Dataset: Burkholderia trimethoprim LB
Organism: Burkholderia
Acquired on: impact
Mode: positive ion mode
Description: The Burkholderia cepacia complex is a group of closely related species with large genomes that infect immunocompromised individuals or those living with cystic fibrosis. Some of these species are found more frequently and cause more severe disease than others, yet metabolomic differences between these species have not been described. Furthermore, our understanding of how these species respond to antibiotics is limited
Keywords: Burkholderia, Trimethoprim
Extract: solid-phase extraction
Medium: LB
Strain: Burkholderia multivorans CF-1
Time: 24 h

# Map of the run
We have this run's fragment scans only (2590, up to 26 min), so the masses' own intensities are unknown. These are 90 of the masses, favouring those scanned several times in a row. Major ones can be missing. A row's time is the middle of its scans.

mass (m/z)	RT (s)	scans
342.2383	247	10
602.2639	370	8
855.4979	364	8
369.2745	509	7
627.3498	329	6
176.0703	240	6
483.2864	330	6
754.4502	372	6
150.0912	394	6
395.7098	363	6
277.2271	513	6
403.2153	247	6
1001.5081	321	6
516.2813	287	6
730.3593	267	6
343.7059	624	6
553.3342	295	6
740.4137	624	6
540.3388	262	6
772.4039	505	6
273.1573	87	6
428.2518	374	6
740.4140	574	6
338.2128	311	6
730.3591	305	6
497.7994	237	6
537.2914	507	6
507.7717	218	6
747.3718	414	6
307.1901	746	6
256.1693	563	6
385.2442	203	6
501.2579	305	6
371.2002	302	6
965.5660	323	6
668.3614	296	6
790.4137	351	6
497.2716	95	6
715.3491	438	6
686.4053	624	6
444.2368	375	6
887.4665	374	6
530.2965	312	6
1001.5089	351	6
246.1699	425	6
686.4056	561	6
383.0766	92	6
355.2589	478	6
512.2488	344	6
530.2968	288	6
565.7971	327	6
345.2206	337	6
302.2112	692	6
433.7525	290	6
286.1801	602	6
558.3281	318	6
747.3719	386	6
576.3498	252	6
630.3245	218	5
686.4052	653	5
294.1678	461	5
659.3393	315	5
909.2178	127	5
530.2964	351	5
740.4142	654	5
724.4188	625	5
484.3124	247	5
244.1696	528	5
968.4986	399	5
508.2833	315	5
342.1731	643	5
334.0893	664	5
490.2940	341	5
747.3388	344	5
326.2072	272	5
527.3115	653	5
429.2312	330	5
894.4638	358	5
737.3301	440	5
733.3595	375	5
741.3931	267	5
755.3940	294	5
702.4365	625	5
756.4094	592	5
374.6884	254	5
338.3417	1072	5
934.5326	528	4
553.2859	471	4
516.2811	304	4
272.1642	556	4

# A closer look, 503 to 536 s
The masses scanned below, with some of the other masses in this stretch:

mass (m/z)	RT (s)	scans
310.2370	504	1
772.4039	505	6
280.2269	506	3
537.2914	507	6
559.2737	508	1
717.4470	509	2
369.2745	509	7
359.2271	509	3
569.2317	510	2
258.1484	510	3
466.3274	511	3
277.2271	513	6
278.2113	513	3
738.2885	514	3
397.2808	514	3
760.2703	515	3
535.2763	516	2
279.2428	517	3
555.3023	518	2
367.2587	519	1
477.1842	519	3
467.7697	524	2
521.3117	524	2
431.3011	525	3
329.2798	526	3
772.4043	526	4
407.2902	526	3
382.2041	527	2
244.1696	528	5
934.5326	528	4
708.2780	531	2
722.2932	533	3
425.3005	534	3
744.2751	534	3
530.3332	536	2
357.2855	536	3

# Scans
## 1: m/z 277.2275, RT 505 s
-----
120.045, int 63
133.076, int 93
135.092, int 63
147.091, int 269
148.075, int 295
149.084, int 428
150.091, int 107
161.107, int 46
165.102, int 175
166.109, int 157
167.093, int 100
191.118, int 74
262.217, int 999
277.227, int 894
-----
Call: Ion formula probably C17H29N2O+. A better scan would help confirm this. Estimated probability 0.90.
Fragment ions:
  277.227 C17H29N2O+ (precursor)
  191.118 C11H15N2O+
  165.102 C9H13N2O+
  161.107 C10H13N2+
  150.091 C9H12NO+
  149.084 C9H11NO+•
  148.075 C9H10NO+
  147.091 C9H11N2+
  135.092 C8H11N2+
  133.076 C8H9N2+
  120.045 C7H6NO+

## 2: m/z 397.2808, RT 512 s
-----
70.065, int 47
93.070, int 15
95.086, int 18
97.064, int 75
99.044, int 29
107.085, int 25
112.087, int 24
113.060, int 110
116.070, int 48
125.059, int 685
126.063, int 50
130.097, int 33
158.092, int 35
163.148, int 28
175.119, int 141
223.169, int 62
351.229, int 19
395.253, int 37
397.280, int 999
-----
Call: Fragments with one fitting formula: 158.092 C6H12N3O2+, 125.059 C7H9O2+, 116.070 C5H10NO2+, 113.060 C6H9O2+, 97.064 C6H9O+, 70.065 C4H8N+. Ranked ion formulas (unconfirmed): C20H37N4O4+ 0.29.

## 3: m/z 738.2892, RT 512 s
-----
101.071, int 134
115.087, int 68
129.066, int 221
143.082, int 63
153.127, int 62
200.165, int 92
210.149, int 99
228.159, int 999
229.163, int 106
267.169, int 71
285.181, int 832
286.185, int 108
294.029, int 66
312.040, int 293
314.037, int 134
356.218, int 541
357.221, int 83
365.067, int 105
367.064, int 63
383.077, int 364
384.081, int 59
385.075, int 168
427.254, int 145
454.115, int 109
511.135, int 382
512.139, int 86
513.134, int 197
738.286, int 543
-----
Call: Fragments with one fitting formula: 153.127 C10H17O+, 129.066 C5H9N2O2+, 115.087 C5H11N2O+, 101.071 C4H9N2O+.

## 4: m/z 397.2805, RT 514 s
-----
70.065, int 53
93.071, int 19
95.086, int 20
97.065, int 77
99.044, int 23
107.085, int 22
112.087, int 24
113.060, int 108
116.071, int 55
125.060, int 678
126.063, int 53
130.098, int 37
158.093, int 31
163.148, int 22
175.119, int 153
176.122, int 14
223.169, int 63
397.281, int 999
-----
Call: Ion C20H37N4O4+; neutral C20H36N4O4, RDBE 5; structure open.
Fragment ions:
  397.281 C20H37N4O4+ (precursor)
  223.169 C14H23O2+
  175.119 C6H15N4O2+
  158.093 C6H12N3O2+
  130.098 C5H12N3O+
  125.060 C7H9O2+
  116.071 C5H10NO2+
  113.060 C6H9O2+
  97.065 C6H9O+
  70.065 C4H8N+

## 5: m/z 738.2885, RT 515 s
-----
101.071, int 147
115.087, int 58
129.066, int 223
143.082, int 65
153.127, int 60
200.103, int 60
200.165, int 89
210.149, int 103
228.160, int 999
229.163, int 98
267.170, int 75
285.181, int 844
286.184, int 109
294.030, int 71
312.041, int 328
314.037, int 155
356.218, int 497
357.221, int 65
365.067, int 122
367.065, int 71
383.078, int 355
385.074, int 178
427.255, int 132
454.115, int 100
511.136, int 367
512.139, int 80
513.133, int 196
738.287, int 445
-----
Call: Fragments with one fitting formula: 153.127 C10H17O+, 143.082 C6H11N2O2+, 129.066 C5H9N2O2+, 115.087 C5H11N2O+, 101.071 C4H9N2O+. Ranked ion formulas (unconfirmed): C38H48N3O8S2+ 0.11.

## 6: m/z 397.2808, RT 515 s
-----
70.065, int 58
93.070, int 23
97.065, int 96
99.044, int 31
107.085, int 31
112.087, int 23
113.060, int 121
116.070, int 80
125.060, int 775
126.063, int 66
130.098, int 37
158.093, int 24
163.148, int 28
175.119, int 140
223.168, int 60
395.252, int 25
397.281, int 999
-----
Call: Fragments with one fitting formula: 125.060 C7H9O2+, 116.070 C5H10NO2+, 113.060 C6H9O2+, 97.065 C6H9O+, 70.065 C4H8N+. Ranked ion formulas (unconfirmed): C20H37N4O4+ 0.24.

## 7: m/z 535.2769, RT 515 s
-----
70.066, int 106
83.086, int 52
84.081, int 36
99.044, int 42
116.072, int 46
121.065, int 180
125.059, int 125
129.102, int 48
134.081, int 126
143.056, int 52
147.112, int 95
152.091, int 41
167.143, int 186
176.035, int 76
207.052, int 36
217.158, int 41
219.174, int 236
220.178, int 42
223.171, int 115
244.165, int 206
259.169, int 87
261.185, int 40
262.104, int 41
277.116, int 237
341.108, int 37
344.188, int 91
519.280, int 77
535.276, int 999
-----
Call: Fragments with one fitting formula: 167.143 C11H19O+, 134.081 C5H12NO3+, 129.102 C6H13N2O+, 125.059 C7H9O2+, 121.065 C8H9O+, 99.044 C5H7O2+, 84.081 C5H10N+, 83.086 C6H11+, 70.066 C4H8N+. Often a marker: 84.081 (lysine or pipecolate immonium), 70.066 (proline immonium); isomers are possible. Ranked ion formulas (unconfirmed): C26H39N4O8+ 0.09.

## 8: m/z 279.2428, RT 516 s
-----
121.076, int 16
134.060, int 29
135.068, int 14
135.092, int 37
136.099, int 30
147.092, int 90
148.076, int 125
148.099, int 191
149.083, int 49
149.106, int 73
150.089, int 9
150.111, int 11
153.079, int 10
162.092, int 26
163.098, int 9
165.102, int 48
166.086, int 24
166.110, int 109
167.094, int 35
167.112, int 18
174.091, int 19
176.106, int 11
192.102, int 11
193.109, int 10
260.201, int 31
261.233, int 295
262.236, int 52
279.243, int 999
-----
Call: C17H31N2O+; most likely C17H30N2O as [M+H]+. No structure assigned. Estimated probability 0.73.
Fragment ions:
  279.243 C17H31N2O+ (precursor)
  261.233 C17H29N2+
  166.110 C9H14N2O+•
  165.102 C9H13N2O+
  149.083 C9H11NO+•
  148.099 C9H12N2+•
  148.076 C9H10NO+
  147.092 C9H11N2+
  136.099 C8H12N2+•
  135.092 C8H11N2+
  134.060 C8H8NO+
  121.076 C7H9N2+

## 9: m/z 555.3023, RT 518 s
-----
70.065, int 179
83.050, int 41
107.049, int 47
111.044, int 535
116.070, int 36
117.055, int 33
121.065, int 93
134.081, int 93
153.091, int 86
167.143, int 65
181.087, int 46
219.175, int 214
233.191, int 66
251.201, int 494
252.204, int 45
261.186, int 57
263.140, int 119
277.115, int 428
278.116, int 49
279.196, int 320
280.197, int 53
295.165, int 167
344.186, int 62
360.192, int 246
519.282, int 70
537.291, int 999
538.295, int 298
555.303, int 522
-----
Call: Neutral losses: H2O to 537.291. Fragments with one fitting formula: 153.091 C9H13O2+, 134.081 C5H12NO3+, 121.065 C8H9O+, 111.044 C6H7O2+, 70.065 C4H8N+. Often a marker: 70.065 (proline immonium); isomers are possible.

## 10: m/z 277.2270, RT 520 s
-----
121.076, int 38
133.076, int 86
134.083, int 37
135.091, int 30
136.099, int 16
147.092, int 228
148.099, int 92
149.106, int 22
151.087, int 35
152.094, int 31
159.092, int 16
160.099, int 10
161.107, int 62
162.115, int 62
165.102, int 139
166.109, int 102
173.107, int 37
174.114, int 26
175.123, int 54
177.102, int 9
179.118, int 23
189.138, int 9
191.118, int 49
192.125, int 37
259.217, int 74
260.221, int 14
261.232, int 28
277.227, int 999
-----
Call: The ion is C17H29N2O+. Estimated probability 0.92.
Fragment ions:
  277.227 C17H29N2O+ (precursor)
  259.217 C17H27N2+
  192.125 C11H16N2O+•
  191.118 C11H15N2O+
  179.118 C10H15N2O+
  177.102 C10H13N2O+
  175.123 C11H15N2+
  174.114 C11H14N2+•
  166.109 C9H14N2O+•
  165.102 C9H13N2O+
  162.115 C10H14N2+•
  161.107 C10H13N2+
  152.094 C8H12N2O+•
  151.087 C8H11N2O+
  148.099 C9H12N2+•
  147.092 C9H11N2+
  135.091 C8H11N2+
  134.083 C8H10N2+•
  133.076 C8H9N2+
  121.076 C7H9N2+

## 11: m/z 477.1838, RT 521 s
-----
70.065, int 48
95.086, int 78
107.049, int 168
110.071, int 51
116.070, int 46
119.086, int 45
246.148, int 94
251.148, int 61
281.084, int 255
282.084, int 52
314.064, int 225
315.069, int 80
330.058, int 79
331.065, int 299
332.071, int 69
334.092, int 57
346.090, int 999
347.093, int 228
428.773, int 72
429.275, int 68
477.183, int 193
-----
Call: Fragments with one fitting formula: 110.071 C5H8N3+, 107.049 C7H7O+, 95.086 C7H11+.

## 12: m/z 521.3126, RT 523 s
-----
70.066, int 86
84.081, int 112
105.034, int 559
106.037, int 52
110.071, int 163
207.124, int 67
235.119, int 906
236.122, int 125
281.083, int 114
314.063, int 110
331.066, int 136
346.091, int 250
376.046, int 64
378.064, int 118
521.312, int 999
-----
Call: Fragments with one fitting formula: 110.071 C5H8N3+, 84.081 C5H10N+. Often a marker: 110.071 (histidine immonium); isomers are possible.

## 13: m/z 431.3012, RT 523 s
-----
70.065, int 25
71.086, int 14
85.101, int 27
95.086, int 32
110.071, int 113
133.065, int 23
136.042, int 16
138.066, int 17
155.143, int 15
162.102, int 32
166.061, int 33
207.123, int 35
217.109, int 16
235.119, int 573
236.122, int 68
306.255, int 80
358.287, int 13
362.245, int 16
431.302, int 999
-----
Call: Fragments with one fitting formula: 162.102 C9H12N3+, 110.071 C5H8N3+, 95.086 C7H11+. Often a marker: 110.071 (histidine immonium); isomers are possible. Ranked ion formulas (unconfirmed): C24H39N4O3+ 0.35.

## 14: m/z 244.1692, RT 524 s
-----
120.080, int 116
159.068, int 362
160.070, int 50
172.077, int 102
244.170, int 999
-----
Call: Tentatively HHQ, CCCCCCCc1cc(=O)c2ccccc2[nH]1 (C16H21NO, [M+H]+). Estimated probability 0.67. Class: Quinolines and derivatives.
Fragment ions:
  244.170 C16H22NO+ (precursor)
  159.068 C10H9NO+•
  120.080 C8H10N+
Possible structures for C16H21NO [M+H]+ (probability):
  HHQ, CCCCCCCc1cc(=O)c2ccccc2[nH]1, p=67%
  2-(5-methylhexyl)-1H-quinolin-4-one, CC(C)CCCCc1cc(=O)c2ccccc2[nH]1, p=23%
  other, p=10%

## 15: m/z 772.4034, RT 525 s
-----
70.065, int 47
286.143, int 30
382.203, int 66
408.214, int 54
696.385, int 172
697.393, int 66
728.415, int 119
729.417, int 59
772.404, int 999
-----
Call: Neutral losses: CO2 to 728.415. Fragments with one fitting formula: 70.065 C4H8N+. Often a marker: 70.065 (proline immonium); isomers are possible.

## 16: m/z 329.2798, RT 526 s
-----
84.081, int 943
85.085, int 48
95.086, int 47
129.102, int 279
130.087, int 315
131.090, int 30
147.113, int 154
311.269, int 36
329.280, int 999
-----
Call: [M+H]+ of C18H36N2O3; a weak lead is Lauroyl Lysine, CCCCCCCCCCCC(=O)NCCCCC(N)C(=O)O or something close to it. Estimated probability 0.63. Class: Carboxylic acids and derivatives.
Fragment ions:
  329.280 C18H37N2O3+ (precursor)
  147.113 C6H15N2O2+
  130.087 C6H12NO2+
  129.102 C6H13N2O+
  95.086 C7H11+
  84.081 C5H10N+

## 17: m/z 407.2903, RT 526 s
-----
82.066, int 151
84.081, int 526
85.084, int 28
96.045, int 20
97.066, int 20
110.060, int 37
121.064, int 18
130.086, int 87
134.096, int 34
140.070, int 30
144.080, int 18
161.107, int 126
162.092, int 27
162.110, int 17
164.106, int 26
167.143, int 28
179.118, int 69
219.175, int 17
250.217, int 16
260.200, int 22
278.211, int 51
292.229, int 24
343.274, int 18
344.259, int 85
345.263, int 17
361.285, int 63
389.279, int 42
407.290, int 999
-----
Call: C23H39N2O4+; most likely C23H38N2O4 as [M+H]+. No structure assigned. Estimated probability 0.70.
Fragment ions:
  407.290 C23H39N2O4+ (precursor)
  389.279 C23H37N2O3+
  361.285 C22H37N2O2+
  344.259 C22H34NO2+
  278.211 C17H28NO2+
  260.200 C17H26NO+
  179.118 C10H15N2O+
  167.143 C11H19O+
  164.106 C10H14NO+
  162.092 C10H12NO+
  161.107 C10H13N2+
  140.070 C7H10NO2+
  134.096 C9H12N+
  130.086 C6H12NO2+
  110.060 C6H8NO+
  84.081 C5H10N+
  82.066 C5H8N+

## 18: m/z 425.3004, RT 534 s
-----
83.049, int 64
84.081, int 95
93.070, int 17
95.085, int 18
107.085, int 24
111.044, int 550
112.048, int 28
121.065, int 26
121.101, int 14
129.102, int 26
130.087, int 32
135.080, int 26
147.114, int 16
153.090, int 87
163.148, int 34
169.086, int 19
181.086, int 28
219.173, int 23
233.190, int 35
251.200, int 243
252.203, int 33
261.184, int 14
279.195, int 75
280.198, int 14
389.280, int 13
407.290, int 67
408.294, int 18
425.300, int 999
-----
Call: Ion formula probably C23H41N2O5+. Estimated probability 0.66.
Fragment ions:
  425.300 C23H41N2O5+ (precursor)
  407.290 C23H39N2O4+
  279.195 C17H27O3+
  251.200 C16H27O2+
  233.190 C16H25O+
  219.173 C15H23O+
  181.086 C10H13O3+
  163.148 C12H19+
  153.090 C9H13O2+
  135.080 C9H11O+
  130.087 C6H12NO2+
  129.102 C6H13N2O+
  121.065 C8H9O+
  111.044 C6H7O2+
  107.085 C8H11+
  84.081 C5H10N+
  83.049 C5H7O+

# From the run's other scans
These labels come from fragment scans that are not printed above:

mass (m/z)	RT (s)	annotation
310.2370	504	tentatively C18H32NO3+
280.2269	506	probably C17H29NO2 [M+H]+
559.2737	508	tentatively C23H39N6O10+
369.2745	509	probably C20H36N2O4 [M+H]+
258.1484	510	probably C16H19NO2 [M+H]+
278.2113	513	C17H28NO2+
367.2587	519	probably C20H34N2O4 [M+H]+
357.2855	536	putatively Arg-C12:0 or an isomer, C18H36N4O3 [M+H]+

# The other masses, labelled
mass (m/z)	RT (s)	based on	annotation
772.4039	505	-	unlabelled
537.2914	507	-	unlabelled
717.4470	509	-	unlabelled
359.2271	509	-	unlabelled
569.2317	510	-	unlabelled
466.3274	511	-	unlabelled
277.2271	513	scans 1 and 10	tentatively C17H29N2O+
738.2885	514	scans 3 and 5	unlabelled
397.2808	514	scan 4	C20H37N4O4+
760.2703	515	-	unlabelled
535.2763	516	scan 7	unlabelled
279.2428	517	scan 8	probably C17H30N2O [M+H]+
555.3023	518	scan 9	unlabelled
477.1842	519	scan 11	unlabelled
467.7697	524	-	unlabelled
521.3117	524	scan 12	unlabelled
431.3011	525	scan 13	unlabelled
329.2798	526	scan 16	tentatively Lauroyl Lysine or an isomer, C18H36N2O3 [M+H]+
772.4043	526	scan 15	unlabelled
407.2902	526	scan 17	probably C23H38N2O4 [M+H]+
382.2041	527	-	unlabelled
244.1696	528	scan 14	tentatively HHQ, C16H21NO [M+H]+
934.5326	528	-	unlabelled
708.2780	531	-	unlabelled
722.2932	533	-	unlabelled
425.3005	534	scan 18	tentatively C23H41N2O5+
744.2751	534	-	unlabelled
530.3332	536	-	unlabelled